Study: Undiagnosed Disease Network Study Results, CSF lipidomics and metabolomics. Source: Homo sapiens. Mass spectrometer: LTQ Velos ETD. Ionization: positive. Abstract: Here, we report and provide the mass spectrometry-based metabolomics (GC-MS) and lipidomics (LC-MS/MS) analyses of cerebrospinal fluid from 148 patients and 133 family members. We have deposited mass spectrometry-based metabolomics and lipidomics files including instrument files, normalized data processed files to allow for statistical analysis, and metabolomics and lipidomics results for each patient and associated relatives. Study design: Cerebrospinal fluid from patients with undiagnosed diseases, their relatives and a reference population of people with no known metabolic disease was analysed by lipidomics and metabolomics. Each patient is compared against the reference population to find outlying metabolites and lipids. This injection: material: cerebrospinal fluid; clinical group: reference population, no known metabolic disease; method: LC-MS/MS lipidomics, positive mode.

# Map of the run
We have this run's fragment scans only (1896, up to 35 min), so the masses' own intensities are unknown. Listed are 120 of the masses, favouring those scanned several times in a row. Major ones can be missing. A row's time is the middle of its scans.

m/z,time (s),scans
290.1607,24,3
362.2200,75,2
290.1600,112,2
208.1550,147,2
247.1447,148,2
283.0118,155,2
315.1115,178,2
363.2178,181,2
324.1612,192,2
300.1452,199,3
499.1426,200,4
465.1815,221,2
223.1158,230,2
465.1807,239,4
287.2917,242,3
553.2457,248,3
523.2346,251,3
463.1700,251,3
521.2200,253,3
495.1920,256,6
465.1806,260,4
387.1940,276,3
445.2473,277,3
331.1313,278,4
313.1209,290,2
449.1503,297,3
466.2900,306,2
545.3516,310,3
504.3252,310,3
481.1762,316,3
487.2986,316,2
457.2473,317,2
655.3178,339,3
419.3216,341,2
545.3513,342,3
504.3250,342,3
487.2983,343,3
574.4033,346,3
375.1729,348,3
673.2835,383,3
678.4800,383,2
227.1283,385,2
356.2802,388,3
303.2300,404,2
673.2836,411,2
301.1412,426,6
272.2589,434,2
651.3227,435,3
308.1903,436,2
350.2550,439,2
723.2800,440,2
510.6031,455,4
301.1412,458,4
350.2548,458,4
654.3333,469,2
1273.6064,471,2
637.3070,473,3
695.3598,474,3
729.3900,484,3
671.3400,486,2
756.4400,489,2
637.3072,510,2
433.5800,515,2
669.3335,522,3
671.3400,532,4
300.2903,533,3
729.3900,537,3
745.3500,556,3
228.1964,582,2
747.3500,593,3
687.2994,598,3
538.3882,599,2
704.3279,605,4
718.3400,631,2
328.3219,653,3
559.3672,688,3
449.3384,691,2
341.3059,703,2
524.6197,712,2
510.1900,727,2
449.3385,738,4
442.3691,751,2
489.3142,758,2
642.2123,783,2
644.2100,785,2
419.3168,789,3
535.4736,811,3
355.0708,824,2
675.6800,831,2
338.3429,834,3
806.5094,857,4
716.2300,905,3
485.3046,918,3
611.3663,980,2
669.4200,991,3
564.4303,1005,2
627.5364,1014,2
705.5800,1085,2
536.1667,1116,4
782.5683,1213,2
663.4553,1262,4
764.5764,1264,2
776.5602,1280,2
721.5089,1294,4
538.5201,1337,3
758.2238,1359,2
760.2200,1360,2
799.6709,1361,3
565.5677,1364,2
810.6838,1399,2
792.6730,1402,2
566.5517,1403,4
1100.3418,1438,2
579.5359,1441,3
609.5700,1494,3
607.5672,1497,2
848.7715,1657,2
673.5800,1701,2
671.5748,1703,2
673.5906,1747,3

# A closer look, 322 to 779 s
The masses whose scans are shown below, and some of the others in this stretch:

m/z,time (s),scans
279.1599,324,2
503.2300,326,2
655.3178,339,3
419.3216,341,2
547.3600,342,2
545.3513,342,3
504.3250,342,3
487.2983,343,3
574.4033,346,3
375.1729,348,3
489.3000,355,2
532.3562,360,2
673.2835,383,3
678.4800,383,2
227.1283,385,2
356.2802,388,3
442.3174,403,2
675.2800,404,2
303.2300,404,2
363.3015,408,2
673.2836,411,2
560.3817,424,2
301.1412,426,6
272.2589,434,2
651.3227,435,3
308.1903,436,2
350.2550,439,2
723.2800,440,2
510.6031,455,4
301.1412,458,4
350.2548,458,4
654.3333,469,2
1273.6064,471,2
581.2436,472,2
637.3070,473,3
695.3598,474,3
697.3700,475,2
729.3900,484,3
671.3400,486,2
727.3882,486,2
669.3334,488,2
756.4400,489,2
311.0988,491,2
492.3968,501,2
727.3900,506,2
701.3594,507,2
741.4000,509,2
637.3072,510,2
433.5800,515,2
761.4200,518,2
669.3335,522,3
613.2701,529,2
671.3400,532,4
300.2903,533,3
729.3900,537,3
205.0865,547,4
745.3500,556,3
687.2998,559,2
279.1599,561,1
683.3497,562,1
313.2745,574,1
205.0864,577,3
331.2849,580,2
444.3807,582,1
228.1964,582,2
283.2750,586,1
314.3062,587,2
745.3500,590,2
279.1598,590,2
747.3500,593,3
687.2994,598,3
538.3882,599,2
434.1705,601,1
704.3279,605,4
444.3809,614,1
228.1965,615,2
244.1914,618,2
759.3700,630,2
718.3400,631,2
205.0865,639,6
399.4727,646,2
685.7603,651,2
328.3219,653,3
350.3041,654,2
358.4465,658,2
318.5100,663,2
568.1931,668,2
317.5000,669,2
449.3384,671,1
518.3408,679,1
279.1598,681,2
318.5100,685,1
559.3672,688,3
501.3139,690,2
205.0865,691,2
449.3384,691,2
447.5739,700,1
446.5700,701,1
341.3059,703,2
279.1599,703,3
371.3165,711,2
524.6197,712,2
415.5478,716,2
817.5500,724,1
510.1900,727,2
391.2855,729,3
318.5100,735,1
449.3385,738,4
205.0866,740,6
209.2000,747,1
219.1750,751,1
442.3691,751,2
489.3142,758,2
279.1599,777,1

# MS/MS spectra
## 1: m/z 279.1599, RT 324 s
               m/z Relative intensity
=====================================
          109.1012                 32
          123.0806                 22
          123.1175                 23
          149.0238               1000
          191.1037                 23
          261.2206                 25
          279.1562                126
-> Tentatively Dibutyl phthalate, CCCCOC(=O)c1ccccc1C(=O)OCCCC or a related isomer (C16H22O4, [M+H]+). Confidence 0.51. Likely class: Benzene and substituted derivatives.

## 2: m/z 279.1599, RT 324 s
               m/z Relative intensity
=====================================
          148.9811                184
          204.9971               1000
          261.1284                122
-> Ion formula C16H23O4+; adduct and structure open. This scan alone may not settle the call. Some main peaks are unassigned, so the spectrum may be mixed.

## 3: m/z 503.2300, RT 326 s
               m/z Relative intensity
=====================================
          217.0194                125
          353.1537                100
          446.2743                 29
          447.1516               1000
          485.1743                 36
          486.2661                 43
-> Tentative composition C28H31N4O5+. This scan alone may not settle the call. Some main peaks are unassigned, so the spectrum may be mixed.

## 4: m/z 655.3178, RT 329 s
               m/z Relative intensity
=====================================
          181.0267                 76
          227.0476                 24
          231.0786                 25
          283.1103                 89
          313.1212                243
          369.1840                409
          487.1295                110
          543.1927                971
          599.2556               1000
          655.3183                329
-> Neutral losses: C4H8 to 599.2556. Ranked ion formulas (unconfirmed): C33H53O9P2+ 0.21.

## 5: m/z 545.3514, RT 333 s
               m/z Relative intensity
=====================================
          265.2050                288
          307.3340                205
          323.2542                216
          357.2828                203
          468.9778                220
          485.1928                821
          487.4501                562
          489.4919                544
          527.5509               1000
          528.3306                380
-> Tentative composition C31H50N2O4P+. Another ion of the same compound would help confirm this. Some main peaks are unassigned, so the spectrum may be mixed.

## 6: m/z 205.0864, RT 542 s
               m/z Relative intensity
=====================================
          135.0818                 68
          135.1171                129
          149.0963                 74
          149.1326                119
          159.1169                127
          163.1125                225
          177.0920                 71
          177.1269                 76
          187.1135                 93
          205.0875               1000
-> Neutral losses: CO to 177.0920. Tentative composition C12H13O3+. This scan alone may not settle the call.

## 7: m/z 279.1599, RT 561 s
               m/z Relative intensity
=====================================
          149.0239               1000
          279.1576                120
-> Ion C16H23O4+, likely [M+H]+ of C16H22O4; structure open. Confidence 0.90. Likely class: Benzene and substituted derivatives.
Structure candidates for C16H22O4 [M+H]+, most likely first:
  Dibutyl phthalate, CCCCOC(=O)c1ccccc1C(=O)OCCCC, p=0.35
  Diisobutyl phthalate, CC(C)COC(=O)c1ccccc1C(=O)OCC(C)C, p=0.07
  Octyl hydrogen phthalate, CCCCCCCCOC(=O)c1ccccc1C(=O)O, p=0.06
  something else, p=0.52

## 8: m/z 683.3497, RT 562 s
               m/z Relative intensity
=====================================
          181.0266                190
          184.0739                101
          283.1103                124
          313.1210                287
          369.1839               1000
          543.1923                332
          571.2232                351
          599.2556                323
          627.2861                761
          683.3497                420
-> Neutral losses: C4H8 to 627.2861. Tentative composition C35H57O9P2+. Another ion of the same compound would help confirm this. Confidence 0.57.

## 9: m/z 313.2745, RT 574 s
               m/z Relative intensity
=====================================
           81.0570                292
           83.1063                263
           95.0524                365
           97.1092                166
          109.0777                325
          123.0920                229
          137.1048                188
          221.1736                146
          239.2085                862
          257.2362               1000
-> Tentative composition C19H37O3+. This scan alone may not settle the call. Some main peaks are unassigned, so the spectrum may be mixed.

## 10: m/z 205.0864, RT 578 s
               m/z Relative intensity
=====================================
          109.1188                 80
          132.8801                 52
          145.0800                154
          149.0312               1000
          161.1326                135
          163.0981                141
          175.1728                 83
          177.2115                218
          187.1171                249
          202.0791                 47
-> Ion formula C12H13O3+; adduct and structure open. Possibly formed in the source. Some main peaks are unassigned, so the spectrum may be mixed.

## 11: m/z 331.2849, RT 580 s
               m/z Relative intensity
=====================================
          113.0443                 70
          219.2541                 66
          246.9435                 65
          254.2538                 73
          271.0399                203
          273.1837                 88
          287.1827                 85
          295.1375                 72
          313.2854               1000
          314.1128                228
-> Tentative composition C19H39O4+. This scan alone may not settle the call.

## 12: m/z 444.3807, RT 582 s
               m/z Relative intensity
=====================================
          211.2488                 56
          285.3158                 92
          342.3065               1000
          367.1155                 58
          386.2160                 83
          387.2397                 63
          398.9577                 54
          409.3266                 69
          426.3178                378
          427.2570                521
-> Tentative composition C24H50N3O4+. This scan alone may not settle the call. Some main peaks are unassigned, so the spectrum may be mixed.

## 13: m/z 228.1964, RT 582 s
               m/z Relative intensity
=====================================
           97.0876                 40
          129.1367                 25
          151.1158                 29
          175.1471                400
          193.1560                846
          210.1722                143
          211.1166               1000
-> Tentative composition C13H26NO2+.

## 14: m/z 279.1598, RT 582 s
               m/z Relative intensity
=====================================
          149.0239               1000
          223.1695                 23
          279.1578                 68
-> Tentatively Dibutyl phthalate, CCCCOC(=O)c1ccccc1C(=O)OCCCC or a related isomer (C16H22O4, [M+H]+). Confidence 0.51. Likely class: Benzene and substituted derivatives.

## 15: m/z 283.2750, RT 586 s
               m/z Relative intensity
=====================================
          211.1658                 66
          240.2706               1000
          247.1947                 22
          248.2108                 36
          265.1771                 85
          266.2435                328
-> Tentative composition C17H35N2O+.

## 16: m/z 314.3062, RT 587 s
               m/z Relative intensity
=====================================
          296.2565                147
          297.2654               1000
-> Ion formula C19H40NO2+; adduct and structure open.

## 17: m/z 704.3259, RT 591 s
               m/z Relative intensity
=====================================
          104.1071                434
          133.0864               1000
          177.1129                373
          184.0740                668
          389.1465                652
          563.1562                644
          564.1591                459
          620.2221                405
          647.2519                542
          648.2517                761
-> Fragments with one fitting formula: 133.0864 C6H13O3+, 104.1071 C5H14NO+. Often a marker: 133.0864 (polyethylene glycol unit), 104.1071 (choline); isomers are possible.

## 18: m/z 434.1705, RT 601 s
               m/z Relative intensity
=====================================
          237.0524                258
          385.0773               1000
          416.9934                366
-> Tentative composition C22H26F2N3O2S+. This scan alone may not settle the call. Some main peaks are unassigned, so the spectrum may be mixed.

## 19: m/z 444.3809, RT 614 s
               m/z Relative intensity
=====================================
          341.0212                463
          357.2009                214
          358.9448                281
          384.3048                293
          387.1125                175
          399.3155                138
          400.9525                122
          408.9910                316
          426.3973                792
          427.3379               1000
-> Likely siloxane background ion. This scan alone may not settle the call. Confidence 0.93.

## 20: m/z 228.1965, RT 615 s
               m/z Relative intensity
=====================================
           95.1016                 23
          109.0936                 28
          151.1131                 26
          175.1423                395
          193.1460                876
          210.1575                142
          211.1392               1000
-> Ion formula C13H26NO2+; adduct and structure open. This scan alone may not settle the call. Some main peaks are unassigned, so the spectrum may be mixed.

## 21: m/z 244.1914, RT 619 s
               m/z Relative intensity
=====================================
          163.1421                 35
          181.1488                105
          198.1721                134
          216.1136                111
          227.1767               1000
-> Tentative composition C13H26NO3+. This scan alone may not settle the call. Some main peaks are unassigned, so the spectrum may be mixed.

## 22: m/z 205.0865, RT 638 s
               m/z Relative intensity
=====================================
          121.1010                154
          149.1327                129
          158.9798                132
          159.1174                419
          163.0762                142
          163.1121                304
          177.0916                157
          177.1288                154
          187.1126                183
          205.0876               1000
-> Neutral losses: CO to 177.0916, C2H2O to 163.0762. Tentative composition C12H13O3+. This scan alone may not settle the call.

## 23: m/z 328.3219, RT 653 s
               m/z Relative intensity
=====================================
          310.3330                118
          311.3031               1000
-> Tentative composition C20H42NO2+. Some main peaks are unassigned, so the spectrum may be mixed.

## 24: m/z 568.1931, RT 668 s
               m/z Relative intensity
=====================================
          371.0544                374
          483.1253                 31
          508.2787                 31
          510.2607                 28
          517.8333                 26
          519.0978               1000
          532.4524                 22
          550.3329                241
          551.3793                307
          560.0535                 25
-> Likely siloxane background ion. This scan alone may not settle the call. Confidence 0.93.

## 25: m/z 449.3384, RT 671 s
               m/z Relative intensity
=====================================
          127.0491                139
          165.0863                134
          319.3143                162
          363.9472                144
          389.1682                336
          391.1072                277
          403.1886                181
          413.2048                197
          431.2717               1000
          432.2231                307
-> Tentative composition C26H45N2O4+. This scan alone may not settle the call. Some main peaks are unassigned, so the spectrum may be mixed.

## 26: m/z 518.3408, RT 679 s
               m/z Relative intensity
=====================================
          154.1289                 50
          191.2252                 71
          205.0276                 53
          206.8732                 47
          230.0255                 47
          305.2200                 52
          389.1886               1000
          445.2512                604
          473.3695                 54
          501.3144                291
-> Neutral losses: NH3 to 501.3144. Tentative composition C30H49NO4P+. Another ion of the same compound would help confirm this. Confidence 0.66.

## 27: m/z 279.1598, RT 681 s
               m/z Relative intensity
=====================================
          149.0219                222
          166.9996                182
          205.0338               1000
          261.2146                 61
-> Ion formula C16H23O4+; adduct and structure open. This scan alone may not settle the call. Some main peaks are unassigned, so the spectrum may be mixed.

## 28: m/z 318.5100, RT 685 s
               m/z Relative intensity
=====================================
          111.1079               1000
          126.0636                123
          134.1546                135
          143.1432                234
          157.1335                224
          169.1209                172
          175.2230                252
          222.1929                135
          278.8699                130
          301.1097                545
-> No annotation.

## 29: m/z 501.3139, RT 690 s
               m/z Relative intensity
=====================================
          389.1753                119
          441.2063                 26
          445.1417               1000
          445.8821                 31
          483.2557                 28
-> Tentative composition C30H46O4P+. This scan alone may not settle the call. Some main peaks are unassigned, so the spectrum may be mixed.

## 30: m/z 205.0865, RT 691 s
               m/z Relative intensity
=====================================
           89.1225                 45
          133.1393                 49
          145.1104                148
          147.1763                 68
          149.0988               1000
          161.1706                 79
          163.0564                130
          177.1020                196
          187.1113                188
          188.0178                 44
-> Tentative composition C12H13O3+. This scan alone may not settle the call. Some main peaks are unassigned, so the spectrum may be mixed.

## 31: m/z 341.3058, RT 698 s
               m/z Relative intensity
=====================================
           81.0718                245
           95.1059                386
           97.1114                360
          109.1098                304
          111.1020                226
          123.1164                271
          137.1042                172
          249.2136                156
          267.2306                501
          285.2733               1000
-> Tentative composition C21H41O3+.

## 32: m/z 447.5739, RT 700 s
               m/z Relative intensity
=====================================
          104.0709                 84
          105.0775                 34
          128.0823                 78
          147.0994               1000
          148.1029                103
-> Fragments with one fitting formula: 128.0823 C5H10N3O+, 104.0709 C4H10NO2+.

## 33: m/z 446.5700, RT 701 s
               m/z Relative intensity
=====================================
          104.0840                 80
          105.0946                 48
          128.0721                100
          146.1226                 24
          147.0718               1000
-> Likely siloxane background ion. This scan alone may not settle the call. Confidence 0.93.

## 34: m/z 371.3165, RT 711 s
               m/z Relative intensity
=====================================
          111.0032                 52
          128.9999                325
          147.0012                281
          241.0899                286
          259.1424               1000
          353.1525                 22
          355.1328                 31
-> Ion formula C22H43O4+; adduct and structure open. This scan alone may not settle the call. Some main peaks are unassigned, so the spectrum may be mixed.

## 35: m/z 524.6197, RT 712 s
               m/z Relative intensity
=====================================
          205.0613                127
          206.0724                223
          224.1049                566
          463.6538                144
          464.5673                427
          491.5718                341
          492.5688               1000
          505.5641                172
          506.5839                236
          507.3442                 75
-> Likely inorganic or metal-containing ion. This scan alone may not settle the call. Confidence 0.78.

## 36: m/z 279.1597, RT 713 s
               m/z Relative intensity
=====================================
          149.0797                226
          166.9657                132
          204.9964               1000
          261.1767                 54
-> Ion formula C16H23O4+; adduct and structure open. This scan alone may not settle the call. Some main peaks are unassigned, so the spectrum may be mixed.

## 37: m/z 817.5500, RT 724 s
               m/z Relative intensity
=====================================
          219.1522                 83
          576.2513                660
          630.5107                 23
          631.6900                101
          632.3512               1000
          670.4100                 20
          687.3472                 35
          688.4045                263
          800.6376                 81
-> Tentative composition C48H73N4O7+. This scan alone may not settle the call.

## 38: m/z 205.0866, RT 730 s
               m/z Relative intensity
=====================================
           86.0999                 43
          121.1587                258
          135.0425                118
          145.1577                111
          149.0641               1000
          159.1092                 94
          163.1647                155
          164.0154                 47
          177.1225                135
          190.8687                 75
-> Tentative composition C12H13O3+. This scan alone may not settle the call. Some main peaks are unassigned, so the spectrum may be mixed.

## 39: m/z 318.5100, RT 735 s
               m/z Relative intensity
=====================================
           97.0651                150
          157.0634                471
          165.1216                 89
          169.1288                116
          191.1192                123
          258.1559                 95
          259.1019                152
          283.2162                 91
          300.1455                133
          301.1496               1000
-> Fragments with one fitting formula: 97.0651 C6H9O+.

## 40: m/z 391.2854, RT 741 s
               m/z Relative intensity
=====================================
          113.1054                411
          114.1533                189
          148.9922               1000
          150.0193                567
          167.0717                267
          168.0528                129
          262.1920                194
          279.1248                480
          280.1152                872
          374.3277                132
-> Tentative composition C24H39O4+. This scan alone may not settle the call. Some main peaks are unassigned, so the spectrum may be mixed.

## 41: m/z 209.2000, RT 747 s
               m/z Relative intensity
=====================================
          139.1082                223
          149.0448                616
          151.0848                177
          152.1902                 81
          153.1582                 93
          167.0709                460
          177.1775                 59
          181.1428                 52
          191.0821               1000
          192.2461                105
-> Unassigned.

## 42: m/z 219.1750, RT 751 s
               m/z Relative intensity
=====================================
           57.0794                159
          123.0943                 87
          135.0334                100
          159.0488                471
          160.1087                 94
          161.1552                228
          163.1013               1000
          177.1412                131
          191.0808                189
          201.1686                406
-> Tentative composition C15H23O+. This scan alone may not settle the call. Some main peaks are unassigned, so the spectrum may be mixed.

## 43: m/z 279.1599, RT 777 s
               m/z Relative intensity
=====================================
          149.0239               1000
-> Tentatively Dibutyl phthalate, CCCCOC(=O)c1ccccc1C(=O)OCCCC or a related isomer (C16H22O4, [M+H]+). Confidence 0.52. Likely class: Benzene and substituted derivatives.

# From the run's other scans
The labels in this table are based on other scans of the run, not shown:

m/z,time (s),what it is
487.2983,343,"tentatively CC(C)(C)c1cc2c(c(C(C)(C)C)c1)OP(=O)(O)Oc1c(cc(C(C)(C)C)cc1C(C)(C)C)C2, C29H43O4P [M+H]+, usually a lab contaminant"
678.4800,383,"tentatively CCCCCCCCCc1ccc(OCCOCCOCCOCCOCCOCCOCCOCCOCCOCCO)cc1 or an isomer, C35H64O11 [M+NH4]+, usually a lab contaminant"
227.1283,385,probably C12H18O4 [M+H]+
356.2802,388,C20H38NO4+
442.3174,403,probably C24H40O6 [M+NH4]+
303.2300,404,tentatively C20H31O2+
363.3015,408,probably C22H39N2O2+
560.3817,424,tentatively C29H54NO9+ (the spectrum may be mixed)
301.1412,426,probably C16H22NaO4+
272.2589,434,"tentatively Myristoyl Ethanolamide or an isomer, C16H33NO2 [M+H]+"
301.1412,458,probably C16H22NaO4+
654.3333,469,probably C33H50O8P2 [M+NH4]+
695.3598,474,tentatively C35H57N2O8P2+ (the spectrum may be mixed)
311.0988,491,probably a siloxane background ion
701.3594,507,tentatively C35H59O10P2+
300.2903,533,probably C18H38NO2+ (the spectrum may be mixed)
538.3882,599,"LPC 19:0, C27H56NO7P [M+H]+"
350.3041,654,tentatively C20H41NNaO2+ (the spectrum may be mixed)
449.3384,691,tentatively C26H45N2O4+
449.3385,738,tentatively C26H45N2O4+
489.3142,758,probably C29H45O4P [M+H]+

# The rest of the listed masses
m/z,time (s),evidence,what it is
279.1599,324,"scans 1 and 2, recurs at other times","tentatively Dibutyl phthalate or an isomer, C16H22O4 [M+H]+, usually a lab contaminant (perhaps background, or a peak's tail)"
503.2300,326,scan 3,tentatively C28H31N4O5+ (the spectrum may be mixed)
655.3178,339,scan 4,not assigned
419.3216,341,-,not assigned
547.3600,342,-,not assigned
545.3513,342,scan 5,tentatively C31H50N2O4P+ (the spectrum may be mixed)
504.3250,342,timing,"probably [M+NH4]+ of the molecule that gives 487.2983 (C29H43O4P), usually a lab contaminant"
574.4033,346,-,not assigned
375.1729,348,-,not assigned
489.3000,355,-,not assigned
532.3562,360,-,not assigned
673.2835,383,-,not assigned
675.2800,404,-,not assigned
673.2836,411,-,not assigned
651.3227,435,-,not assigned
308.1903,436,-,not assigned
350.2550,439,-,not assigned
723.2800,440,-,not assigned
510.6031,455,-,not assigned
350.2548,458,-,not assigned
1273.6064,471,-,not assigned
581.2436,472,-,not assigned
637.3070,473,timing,probably [M+H]+ of the molecule that gives 654.3333 (C33H50O8P2)
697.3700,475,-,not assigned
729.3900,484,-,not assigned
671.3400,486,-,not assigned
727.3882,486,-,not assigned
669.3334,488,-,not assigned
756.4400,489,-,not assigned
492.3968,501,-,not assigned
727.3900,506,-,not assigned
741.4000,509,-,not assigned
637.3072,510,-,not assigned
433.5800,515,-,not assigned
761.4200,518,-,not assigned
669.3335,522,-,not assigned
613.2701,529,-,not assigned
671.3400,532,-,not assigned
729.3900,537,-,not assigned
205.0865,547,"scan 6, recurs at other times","tentatively C12H13O3+ (perhaps background, or a peak's tail)"
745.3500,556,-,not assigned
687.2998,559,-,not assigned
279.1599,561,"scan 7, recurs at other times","probably C16H22O4 [M+H]+ (perhaps background, or a peak's tail)"
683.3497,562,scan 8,tentatively C35H57O9P2+
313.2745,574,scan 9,tentatively C19H37O3+ (the spectrum may be mixed)
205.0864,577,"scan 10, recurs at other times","probably C12H13O3+ (the spectrum may be mixed) (perhaps background, or a peak's tail)"
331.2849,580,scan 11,tentatively C19H39O4+
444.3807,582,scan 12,tentatively C24H50N3O4+ (the spectrum may be mixed)
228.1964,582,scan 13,tentatively C13H26NO2+
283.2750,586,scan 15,tentatively C17H35N2O+
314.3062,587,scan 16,probably C19H40NO2+
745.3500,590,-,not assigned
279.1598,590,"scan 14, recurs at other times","tentatively Dibutyl phthalate or an isomer, C16H22O4 [M+H]+, usually a lab contaminant (perhaps background, or a peak's tail)"
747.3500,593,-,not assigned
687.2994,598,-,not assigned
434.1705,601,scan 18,tentatively C22H26F2N3O2S+ (the spectrum may be mixed)
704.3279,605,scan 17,not assigned
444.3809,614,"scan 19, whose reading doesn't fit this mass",not assigned
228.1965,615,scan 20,probably C13H26NO2+ (the spectrum may be mixed)
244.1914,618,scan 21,tentatively C13H26NO3+ (the spectrum may be mixed)
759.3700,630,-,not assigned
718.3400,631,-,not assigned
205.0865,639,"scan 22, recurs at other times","tentatively C12H13O3+ (perhaps background, or a peak's tail)"
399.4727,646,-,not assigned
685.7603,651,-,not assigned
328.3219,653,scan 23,tentatively C20H42NO2+ (the spectrum may be mixed)
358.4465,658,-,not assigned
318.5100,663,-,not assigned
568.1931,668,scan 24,probably a siloxane background ion
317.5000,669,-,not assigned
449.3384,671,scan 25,tentatively C26H45N2O4+ (the spectrum may be mixed)
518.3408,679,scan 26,tentatively C30H49NO4P+
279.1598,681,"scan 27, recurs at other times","probably C16H23O4+ (the spectrum may be mixed) (perhaps background, or a peak's tail)"
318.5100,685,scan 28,not assigned
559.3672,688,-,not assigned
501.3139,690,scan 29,tentatively C30H46O4P+ (the spectrum may be mixed)
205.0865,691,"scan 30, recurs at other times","tentatively C12H13O3+ (the spectrum may be mixed) (perhaps background, or a peak's tail)"
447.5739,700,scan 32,not assigned
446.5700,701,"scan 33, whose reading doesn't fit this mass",not assigned
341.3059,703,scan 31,tentatively C21H41O3+
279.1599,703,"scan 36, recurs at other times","probably C16H23O4+ (the spectrum may be mixed) (perhaps background, or a peak's tail)"
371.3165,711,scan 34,probably C22H43O4+ (the spectrum may be mixed)
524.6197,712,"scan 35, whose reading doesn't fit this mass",not assigned
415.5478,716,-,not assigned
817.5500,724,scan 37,tentatively C48H73N4O7+
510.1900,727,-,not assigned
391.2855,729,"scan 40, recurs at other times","tentatively C24H39O4+ (the spectrum may be mixed) (perhaps background, or a peak's tail)"
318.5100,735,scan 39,not assigned
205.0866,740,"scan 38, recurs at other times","tentatively C12H13O3+ (the spectrum may be mixed) (perhaps background, or a peak's tail)"
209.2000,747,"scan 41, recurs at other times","not assigned (perhaps background, or a peak's tail)"
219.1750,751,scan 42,tentatively C15H23O+ (the spectrum may be mixed)
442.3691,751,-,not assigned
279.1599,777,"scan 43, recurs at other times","tentatively Dibutyl phthalate or an isomer, C16H22O4 [M+H]+, usually a lab contaminant (perhaps background, or a peak's tail)"

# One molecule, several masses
- At 343 s, 2 masses probably come from one molecule, tentatively CC(C)(C)c1cc2c(c(C(C)(C)C)c1)OP(=O)(O)Oc1c(cc(C(C)(C)C)cc1C(C)(C)C)C2 (C29H43O4P), usually a lab contaminant: 487.2983 [M+H]+ and 504.3250 [M+NH4]+.
- At 469 s, 2 masses probably come from one molecule, C33H50O8P2: 654.3333 [M+NH4]+ and 637.3070 [M+H]+.